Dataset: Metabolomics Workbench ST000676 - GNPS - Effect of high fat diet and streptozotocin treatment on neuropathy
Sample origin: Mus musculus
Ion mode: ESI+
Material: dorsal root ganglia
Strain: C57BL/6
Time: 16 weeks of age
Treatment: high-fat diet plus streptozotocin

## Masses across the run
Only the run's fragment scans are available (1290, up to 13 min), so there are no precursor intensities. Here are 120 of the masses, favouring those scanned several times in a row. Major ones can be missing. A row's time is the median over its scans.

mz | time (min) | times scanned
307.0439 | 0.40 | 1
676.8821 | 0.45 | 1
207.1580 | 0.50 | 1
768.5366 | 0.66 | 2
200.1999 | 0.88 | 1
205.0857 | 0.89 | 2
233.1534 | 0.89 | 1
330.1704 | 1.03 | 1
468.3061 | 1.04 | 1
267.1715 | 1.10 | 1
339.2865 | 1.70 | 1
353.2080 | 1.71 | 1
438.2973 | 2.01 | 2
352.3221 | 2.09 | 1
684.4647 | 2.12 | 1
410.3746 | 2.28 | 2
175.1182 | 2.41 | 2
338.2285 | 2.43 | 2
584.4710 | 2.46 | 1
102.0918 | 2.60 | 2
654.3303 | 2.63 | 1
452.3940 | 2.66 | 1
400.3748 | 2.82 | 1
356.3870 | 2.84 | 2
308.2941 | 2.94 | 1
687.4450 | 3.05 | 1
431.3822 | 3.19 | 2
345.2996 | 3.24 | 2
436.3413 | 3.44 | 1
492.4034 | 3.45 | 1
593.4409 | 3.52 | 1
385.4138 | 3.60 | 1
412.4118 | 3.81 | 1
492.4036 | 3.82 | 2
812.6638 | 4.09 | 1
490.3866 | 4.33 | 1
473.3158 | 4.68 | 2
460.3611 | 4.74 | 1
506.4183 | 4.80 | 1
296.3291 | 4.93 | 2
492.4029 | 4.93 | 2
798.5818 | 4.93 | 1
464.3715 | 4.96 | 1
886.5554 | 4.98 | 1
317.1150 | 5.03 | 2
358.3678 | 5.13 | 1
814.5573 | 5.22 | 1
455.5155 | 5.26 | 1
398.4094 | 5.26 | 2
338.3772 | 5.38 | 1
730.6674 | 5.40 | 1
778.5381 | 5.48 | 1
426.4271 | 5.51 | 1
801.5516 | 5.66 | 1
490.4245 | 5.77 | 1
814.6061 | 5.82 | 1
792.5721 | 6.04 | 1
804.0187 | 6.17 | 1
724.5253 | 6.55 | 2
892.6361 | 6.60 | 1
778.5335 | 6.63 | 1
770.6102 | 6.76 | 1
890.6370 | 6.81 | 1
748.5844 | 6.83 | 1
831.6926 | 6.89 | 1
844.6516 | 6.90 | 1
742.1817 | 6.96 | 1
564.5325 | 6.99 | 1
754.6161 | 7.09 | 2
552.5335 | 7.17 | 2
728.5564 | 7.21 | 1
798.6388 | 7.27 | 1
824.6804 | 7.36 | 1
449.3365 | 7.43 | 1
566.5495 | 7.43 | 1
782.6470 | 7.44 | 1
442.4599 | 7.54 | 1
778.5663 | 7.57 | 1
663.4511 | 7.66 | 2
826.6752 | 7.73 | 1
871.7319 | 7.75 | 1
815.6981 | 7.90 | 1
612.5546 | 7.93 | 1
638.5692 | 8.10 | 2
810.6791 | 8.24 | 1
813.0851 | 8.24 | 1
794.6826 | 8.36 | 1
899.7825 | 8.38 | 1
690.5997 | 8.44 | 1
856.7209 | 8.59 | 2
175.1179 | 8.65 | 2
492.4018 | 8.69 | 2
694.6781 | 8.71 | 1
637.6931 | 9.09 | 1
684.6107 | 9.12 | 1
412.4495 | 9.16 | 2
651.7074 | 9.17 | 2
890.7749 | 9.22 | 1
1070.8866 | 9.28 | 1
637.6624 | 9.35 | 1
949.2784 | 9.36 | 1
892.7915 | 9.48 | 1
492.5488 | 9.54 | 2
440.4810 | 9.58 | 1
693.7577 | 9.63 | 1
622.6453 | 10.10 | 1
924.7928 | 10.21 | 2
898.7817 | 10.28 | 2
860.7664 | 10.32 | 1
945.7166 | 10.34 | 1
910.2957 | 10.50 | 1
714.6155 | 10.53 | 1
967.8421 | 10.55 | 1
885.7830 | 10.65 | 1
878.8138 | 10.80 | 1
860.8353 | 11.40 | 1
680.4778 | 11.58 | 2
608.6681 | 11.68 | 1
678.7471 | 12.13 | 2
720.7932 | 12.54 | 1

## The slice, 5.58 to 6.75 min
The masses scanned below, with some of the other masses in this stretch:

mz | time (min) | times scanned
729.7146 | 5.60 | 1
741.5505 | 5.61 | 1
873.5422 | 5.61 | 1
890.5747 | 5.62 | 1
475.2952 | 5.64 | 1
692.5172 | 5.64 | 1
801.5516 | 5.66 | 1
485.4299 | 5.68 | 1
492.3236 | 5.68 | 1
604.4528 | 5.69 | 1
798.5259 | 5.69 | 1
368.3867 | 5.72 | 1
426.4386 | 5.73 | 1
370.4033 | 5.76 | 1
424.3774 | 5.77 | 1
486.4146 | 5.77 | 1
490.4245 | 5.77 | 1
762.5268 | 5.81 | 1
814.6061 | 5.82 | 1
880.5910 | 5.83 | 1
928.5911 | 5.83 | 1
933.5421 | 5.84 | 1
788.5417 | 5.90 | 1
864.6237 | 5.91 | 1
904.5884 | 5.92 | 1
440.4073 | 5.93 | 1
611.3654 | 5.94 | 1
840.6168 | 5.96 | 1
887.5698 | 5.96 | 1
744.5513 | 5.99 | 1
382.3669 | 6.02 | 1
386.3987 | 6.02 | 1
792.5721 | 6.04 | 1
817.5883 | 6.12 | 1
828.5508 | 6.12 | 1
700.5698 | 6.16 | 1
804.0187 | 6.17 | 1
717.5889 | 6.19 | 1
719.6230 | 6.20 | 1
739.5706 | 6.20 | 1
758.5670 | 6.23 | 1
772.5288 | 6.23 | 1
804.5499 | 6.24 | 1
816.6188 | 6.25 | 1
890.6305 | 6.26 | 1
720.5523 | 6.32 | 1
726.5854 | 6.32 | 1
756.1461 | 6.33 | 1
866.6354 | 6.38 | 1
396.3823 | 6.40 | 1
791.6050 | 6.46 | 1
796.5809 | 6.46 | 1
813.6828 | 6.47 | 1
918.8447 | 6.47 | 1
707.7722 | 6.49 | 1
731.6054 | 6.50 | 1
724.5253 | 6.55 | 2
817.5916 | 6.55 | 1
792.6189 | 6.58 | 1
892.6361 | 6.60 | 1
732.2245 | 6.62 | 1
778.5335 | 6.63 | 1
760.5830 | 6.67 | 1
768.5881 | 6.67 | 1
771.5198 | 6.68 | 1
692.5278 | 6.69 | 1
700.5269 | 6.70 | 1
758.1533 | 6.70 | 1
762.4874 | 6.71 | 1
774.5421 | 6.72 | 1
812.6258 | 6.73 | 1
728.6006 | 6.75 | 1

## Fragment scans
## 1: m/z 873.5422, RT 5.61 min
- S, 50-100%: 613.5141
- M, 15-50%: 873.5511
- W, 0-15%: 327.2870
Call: Lipid PI 37:4 (C46H81O13P, [M+H]+); chains and positions are not fixed. Confidence 1.00.

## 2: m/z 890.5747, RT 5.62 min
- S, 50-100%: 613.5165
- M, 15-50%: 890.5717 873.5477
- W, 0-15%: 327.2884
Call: C46H85NO13P+; most likely C46H81O13P as [M+NH4]+. No structure assigned. Confidence 0.99. Class: Glycerophospholipids.
Peaks: m/z 890.5717 C46H85NO13P+ (precursor); m/z 873.5477 C46H82O13P+ loss of NH3; m/z 613.5165 C40H69O4+; m/z 327.2884 C20H39O3+

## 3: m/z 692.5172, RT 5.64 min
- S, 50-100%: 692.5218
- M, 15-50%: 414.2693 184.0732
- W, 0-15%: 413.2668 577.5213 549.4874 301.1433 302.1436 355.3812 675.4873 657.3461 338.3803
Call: [M+H]+ of PC 29:0, C37H74NO8P (rule-based lipid annotation).
Peaks: m/z 692.5218 C37H75NO8P+ (precursor); m/z 549.4874 C35H65O4+; m/z 413.2668 C19H42O7P+; m/z 301.1433 C18H21O4+; m/z 184.0732 C5H15NO4P+

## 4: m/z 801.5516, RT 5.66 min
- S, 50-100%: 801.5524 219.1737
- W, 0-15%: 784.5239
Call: Tentatively Irganox 3114, CC(C)(C)c1cc(Cn2c(=O)n(Cc3cc(C(C)(C)C)c(O)c(C(C)(C)C)c3)c(=O)n(Cc3cc(C(C)(C)C)c(O)c(C(C)(C)C)c3)c2=O)cc(C(C)(C)C)c1O (C48H69N3O6, [M+NH4]+). Confidence 0.65. Class: Benzene and substituted derivatives.
Possible structures for C48H69N3O6 [M+NH4]+ (probability): 65% Irganox 3114, CC(C)(C)c1cc(Cn2c(=O)n(Cc3cc(C(C)(C)C)c(O)c(C(C)(C)C)c3)c(=O)n(Cc3cc(C(C)(C)C)c(O)c(C(C)(C)C)c3)c2=O)cc(C(C)(C)C)c1O; 35% none of these
Peaks: m/z 801.5524 C48H73N4O6+ (precursor); m/z 784.5239 C48H70N3O6+ loss of NH3; m/z 219.1737 C15H23O+

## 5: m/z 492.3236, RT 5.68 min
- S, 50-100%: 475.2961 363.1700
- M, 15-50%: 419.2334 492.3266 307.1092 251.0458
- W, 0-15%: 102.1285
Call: C28H47NO4P+; most likely C28H43O4P as [M+NH4]+. No structure assigned. Confidence 0.94. Class: Organic phosphoric acids and derivatives.
Possible structures for C28H43O4P [M+NH4]+ (probability): 63% bis(2,4-ditert-butylphenyl) hydrogen phosphate, CC(C)(C)c1ccc(OP(=O)(O)Oc2ccc(C(C)(C)C)cc2C(C)(C)C)c(C(C)(C)C)c1; 37% none of these
Peaks: m/z 492.3266 C28H47NO4P+ (precursor); m/z 475.2961 C28H44O4P+ loss of NH3; m/z 419.2334 C24H36O4P+ loss of C4H11N; m/z 363.1700 C20H28O4P+; m/z 307.1092 C16H20O4P+; m/z 251.0458 C12H12O4P+

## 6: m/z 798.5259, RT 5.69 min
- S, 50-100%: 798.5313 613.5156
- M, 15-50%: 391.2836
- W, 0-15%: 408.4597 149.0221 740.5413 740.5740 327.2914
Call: [M+H]+ of PS 37:4, C43H76NO10P (rule-based lipid annotation).
Peaks: m/z 798.5313 C43H77NO10P+ (precursor); m/z 613.5156 C40H69O4+; m/z 391.2836 C24H39O4+

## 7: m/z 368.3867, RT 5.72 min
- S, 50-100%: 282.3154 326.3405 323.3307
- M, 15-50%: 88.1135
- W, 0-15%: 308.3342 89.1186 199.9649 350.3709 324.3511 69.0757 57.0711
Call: Losses from the precursor: C3H6 to 326.3405, C2H7N to 323.3307. Candidate ion formulas, none certain: C24H50NO+ 0.71. Top candidate: [M+H]+ of C24H49NO. Assuming C24H50NO+: assigned product ions: 326.3405 C21H44NO+, 323.3307 C22H43O+, 282.3154 C19H40N+.

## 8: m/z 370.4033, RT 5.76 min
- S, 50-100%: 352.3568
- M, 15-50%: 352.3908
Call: Ion formula probably C24H52NO+.

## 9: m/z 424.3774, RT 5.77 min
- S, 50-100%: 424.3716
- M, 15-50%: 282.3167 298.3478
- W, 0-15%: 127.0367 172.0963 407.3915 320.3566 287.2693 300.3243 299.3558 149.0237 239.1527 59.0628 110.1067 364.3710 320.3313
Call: Candidate ion formulas, none certain: C26H50NO3+ 0.61. Top candidate: [M+H]+ of C26H49NO3. Assuming C26H50NO3+: fragments: 320.3313 C22H42N+, 298.3478 C20H44N+, 282.3167 C19H40N+, 172.0963 C8H14NO3+.

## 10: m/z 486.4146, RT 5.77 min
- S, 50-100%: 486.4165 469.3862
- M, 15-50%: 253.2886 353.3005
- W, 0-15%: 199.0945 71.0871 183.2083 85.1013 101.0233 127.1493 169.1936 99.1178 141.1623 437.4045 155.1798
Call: Fragments with one fitting formula: 101.0233 C4H5O3+, 85.1013 C6H13+.

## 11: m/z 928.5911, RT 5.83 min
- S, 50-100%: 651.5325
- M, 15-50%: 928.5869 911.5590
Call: A weak lead: PI 40:6, C49H83O13P, [M+NH4]+. Confidence 0.58.

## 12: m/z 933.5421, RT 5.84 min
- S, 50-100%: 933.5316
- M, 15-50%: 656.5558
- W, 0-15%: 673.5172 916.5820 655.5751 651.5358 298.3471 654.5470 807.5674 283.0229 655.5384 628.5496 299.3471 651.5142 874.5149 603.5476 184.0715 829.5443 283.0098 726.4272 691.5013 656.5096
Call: Likely the lipid PI 40:6 (C49H83O13P, [M+Na]+). Confidence 0.80.
Peaks: m/z 283.0098 C11H7O9+

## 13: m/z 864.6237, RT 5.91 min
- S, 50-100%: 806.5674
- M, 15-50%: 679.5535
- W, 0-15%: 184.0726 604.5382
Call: Ion formula probably C46H88NO13+. The selected precursor is its M+2 isotope peak.

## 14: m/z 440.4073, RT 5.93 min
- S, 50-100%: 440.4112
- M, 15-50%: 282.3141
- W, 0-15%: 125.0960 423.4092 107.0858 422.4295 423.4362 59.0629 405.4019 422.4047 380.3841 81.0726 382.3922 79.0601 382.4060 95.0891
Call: Candidate ion formulas, none certain: C27H54NO3+ 0.76. Top candidate: [M+H]+ of C27H53NO3. Assuming C27H54NO3+: fragment formulas: 382.4060 C25H52NO+, 282.3141 C19H40N+, 125.0960 C8H13O+, 107.0858 C8H11+.

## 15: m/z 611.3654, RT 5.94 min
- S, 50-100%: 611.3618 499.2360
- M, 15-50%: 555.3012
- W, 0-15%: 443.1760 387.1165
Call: Ion formula probably C40H52O3P+.

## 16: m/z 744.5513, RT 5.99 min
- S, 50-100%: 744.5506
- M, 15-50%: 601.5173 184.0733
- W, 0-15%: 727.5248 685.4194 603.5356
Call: Ion formula probably C41H79NO8P+. Confidence 0.77. Class: Glycerophospholipids.
Peaks: m/z 744.5506 C41H79NO8P+ (precursor); m/z 727.5248 C41H76O8P+ loss of NH3; m/z 603.5356 C39H71O4+; m/z 601.5173 C39H69O4+; m/z 184.0733 C5H15NO4P+

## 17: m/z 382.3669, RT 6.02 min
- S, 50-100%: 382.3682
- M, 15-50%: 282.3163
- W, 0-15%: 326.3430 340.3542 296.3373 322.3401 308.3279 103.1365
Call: Ion formula C24H48NO2+; adduct and structure open. A better scan would help confirm this. Confidence 0.93.
Peaks: m/z 382.3682 C24H48NO2+ (precursor); m/z 326.3430 C21H44NO+ loss of C3H4O; m/z 282.3163 C19H40N+

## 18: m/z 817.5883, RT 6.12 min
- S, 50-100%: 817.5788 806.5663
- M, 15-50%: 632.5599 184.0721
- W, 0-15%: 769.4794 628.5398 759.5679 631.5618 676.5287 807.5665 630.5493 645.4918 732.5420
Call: Ion formula probably C48H83NO7P+. The selected precursor is its M+1 isotope peak.

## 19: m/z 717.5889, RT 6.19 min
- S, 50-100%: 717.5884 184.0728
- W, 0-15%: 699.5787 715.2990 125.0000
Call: sphingomyelin; SM 35:1;O2; C40H81N2O6P; [M+H]+.
Peaks: m/z 717.5884 C40H82N2O6P+ (precursor); m/z 699.5787 C40H80N2O5P+ loss of H2O; m/z 184.0728 C5H15NO4P+; m/z 125.0000 C2H6O4P+

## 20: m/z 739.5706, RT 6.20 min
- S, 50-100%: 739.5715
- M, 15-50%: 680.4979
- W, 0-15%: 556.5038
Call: Appears at about the same time as scan 19, and the two masses fit one molecule, C40H81N2O6P, as [M+H]+ there and [M+Na]+ here. The ion is then C40H81N2NaO6P+.
Peaks: m/z 739.5715 C40H81N2NaO6P+ (precursor); m/z 680.4979 C37H72NNaO6P+ loss of C3H9N

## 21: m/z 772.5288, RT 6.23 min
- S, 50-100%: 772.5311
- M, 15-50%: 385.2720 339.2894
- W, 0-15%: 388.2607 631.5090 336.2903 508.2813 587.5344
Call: Likely the lipid PE O-40:9 (C45H74NO7P, [M+H]+). Confidence 0.72.
Peaks: m/z 772.5311 C45H75NO7P+ (precursor); m/z 631.5090 C43H67O3+; m/z 508.2813 C27H43NO6P+; m/z 388.2607 C20H39NO4P+; m/z 339.2894 C21H39O3+; m/z 336.2903 C21H38NO2+

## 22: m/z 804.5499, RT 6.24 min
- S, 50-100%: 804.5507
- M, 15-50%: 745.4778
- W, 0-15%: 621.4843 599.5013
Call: C44H80NNaO8P+; most likely C44H80NO8P as [M+Na]+. No structure assigned. Confidence 0.74. Class: Glycerophospholipids.
Peaks: m/z 804.5507 C44H80NNaO8P+ (precursor); m/z 745.4778 C41H71NaO8P+ loss of C3H9N

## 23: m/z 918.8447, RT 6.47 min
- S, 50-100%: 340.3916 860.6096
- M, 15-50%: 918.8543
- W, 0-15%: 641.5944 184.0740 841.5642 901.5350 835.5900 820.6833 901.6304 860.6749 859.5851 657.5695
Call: Ion formula probably C58H112NO6+.

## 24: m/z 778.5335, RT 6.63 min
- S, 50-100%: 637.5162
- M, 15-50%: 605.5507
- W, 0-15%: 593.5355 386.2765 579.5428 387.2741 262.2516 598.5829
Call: phosphatidylethanolamine; PE 39:6; C44H76NO8P; [M+H]+. Sum composition; the individual chains are not resolved.
Peaks: m/z 605.5507 C39H73O4+; m/z 262.2516 C18H32N+

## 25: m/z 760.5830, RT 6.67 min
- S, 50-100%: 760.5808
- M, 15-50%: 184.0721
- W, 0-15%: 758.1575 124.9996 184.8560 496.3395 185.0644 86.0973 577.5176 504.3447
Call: phosphatidylcholine; PC 34:1; C42H82NO8P; [M+H]+.
Peaks: m/z 760.5808 C42H83NO8P+ (precursor); m/z 577.5176 C37H69O4+; m/z 504.3447 C26H51NO6P+; m/z 496.3395 C24H51NO7P+; m/z 124.9996 C2H6O4P+; m/z 86.0973 C5H12N+

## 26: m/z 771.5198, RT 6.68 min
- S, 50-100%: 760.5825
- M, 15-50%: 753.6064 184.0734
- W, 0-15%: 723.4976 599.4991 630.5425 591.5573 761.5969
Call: Ion formula probably C41H76N2O9P+. Some main peaks are unassigned, so the spectrum may be mixed.

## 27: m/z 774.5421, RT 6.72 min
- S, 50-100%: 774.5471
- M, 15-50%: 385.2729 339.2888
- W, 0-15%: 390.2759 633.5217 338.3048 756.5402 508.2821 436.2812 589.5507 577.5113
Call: C45H77NO7P+; most likely C45H76NO7P as [M+H]+. No structure assigned. Confidence 0.96. Class: Glycerophospholipids.
Peaks: m/z 774.5471 C45H77NO7P+ (precursor); m/z 508.2821 C27H43NO6P+; m/z 436.2812 C21H43NO6P+; m/z 390.2759 C20H41NO4P+; m/z 339.2888 C21H39O3+; m/z 338.3048 C21H40NO2+

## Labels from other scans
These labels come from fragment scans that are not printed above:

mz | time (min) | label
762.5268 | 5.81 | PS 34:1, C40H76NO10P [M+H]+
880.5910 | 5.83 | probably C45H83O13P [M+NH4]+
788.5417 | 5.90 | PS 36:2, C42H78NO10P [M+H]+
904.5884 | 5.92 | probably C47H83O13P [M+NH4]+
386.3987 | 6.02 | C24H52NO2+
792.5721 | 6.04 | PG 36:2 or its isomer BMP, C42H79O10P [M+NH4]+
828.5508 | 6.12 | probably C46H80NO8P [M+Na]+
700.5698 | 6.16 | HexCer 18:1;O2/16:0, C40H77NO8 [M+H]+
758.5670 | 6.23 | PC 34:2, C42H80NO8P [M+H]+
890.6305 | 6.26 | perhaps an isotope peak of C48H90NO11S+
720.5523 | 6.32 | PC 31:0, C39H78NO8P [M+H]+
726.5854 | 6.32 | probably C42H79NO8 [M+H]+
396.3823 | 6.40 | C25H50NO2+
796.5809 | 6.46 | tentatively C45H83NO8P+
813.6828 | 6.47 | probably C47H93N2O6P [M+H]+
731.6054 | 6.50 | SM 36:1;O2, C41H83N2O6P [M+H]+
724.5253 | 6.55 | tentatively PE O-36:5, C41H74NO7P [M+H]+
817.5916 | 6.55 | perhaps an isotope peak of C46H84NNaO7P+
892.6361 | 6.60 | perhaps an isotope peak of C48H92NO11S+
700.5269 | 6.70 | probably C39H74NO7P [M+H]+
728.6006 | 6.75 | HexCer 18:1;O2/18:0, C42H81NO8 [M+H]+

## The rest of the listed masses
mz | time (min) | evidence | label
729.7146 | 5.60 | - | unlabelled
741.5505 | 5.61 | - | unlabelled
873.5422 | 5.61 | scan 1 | PI 37:4, C46H81O13P [M+H]+
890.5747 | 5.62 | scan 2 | probably C46H81O13P [M+NH4]+
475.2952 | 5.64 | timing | probably [M+H]+ of the molecule that gives 492.3236 (C28H43O4P)
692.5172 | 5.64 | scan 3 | PC 29:0, C37H74NO8P [M+H]+
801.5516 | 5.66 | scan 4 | tentatively Irganox 3114, C48H69N3O6 [M+NH4]+, usually a lab contaminant
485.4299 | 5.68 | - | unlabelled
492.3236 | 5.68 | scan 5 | probably C28H43O4P [M+NH4]+
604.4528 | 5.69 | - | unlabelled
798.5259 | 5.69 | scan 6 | PS 37:4, C43H76NO10P [M+H]+
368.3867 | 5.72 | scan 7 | unlabelled
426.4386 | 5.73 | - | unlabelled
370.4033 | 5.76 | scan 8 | tentatively C24H52NO+
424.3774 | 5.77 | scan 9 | unlabelled
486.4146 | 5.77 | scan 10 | unlabelled
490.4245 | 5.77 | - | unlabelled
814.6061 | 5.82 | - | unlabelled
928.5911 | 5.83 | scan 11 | tentatively PI 40:6, C49H83O13P [M+NH4]+
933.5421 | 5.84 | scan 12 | likely PI 40:6, C49H83O13P [M+Na]+
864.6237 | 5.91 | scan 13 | perhaps an isotope peak of C46H88NO13+
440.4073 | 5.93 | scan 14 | unlabelled
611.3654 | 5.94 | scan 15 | tentatively C40H52O3P+
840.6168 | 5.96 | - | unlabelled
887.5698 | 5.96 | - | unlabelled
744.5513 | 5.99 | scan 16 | tentatively C41H79NO8P+
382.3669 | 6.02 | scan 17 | probably C24H48NO2+
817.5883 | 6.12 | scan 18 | perhaps an isotope peak of C48H83NO7P+
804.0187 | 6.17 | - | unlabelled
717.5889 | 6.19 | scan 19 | SM 35:1;O2, C40H81N2O6P [M+H]+
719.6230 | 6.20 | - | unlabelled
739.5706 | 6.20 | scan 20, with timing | probably [M+Na]+ of the molecule that gives 717.5889 (SM 35:1;O2)
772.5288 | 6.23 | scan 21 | likely PE O-40:9, C45H74NO7P [M+H]+
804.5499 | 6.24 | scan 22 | probably C44H80NO8P [M+Na]+
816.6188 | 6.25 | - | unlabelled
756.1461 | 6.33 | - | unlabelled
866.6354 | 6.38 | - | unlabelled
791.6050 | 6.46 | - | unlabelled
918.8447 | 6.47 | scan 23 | tentatively C58H112NO6+
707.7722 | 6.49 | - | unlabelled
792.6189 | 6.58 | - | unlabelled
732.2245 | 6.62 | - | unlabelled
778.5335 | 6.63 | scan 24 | PE 39:6, C44H76NO8P [M+H]+
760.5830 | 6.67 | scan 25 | PC 34:1, C42H82NO8P [M+H]+
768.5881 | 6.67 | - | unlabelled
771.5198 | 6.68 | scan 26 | tentatively C41H76N2O9P+ (the spectrum may be mixed)
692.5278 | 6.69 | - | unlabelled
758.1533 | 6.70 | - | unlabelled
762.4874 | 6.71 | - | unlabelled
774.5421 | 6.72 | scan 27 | probably C45H76NO7P [M+H]+
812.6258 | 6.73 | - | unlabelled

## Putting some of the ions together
- At 5.68 min, 2 masses probably come from one molecule, C28H43O4P: 492.3236 [M+NH4]+ and 475.2952 [M+H]+.
- At 6.19 min, 2 masses probably come from one molecule, SM 35:1;O2 (C40H81N2O6P): 717.5889 [M+H]+ and 739.5706 [M+Na]+.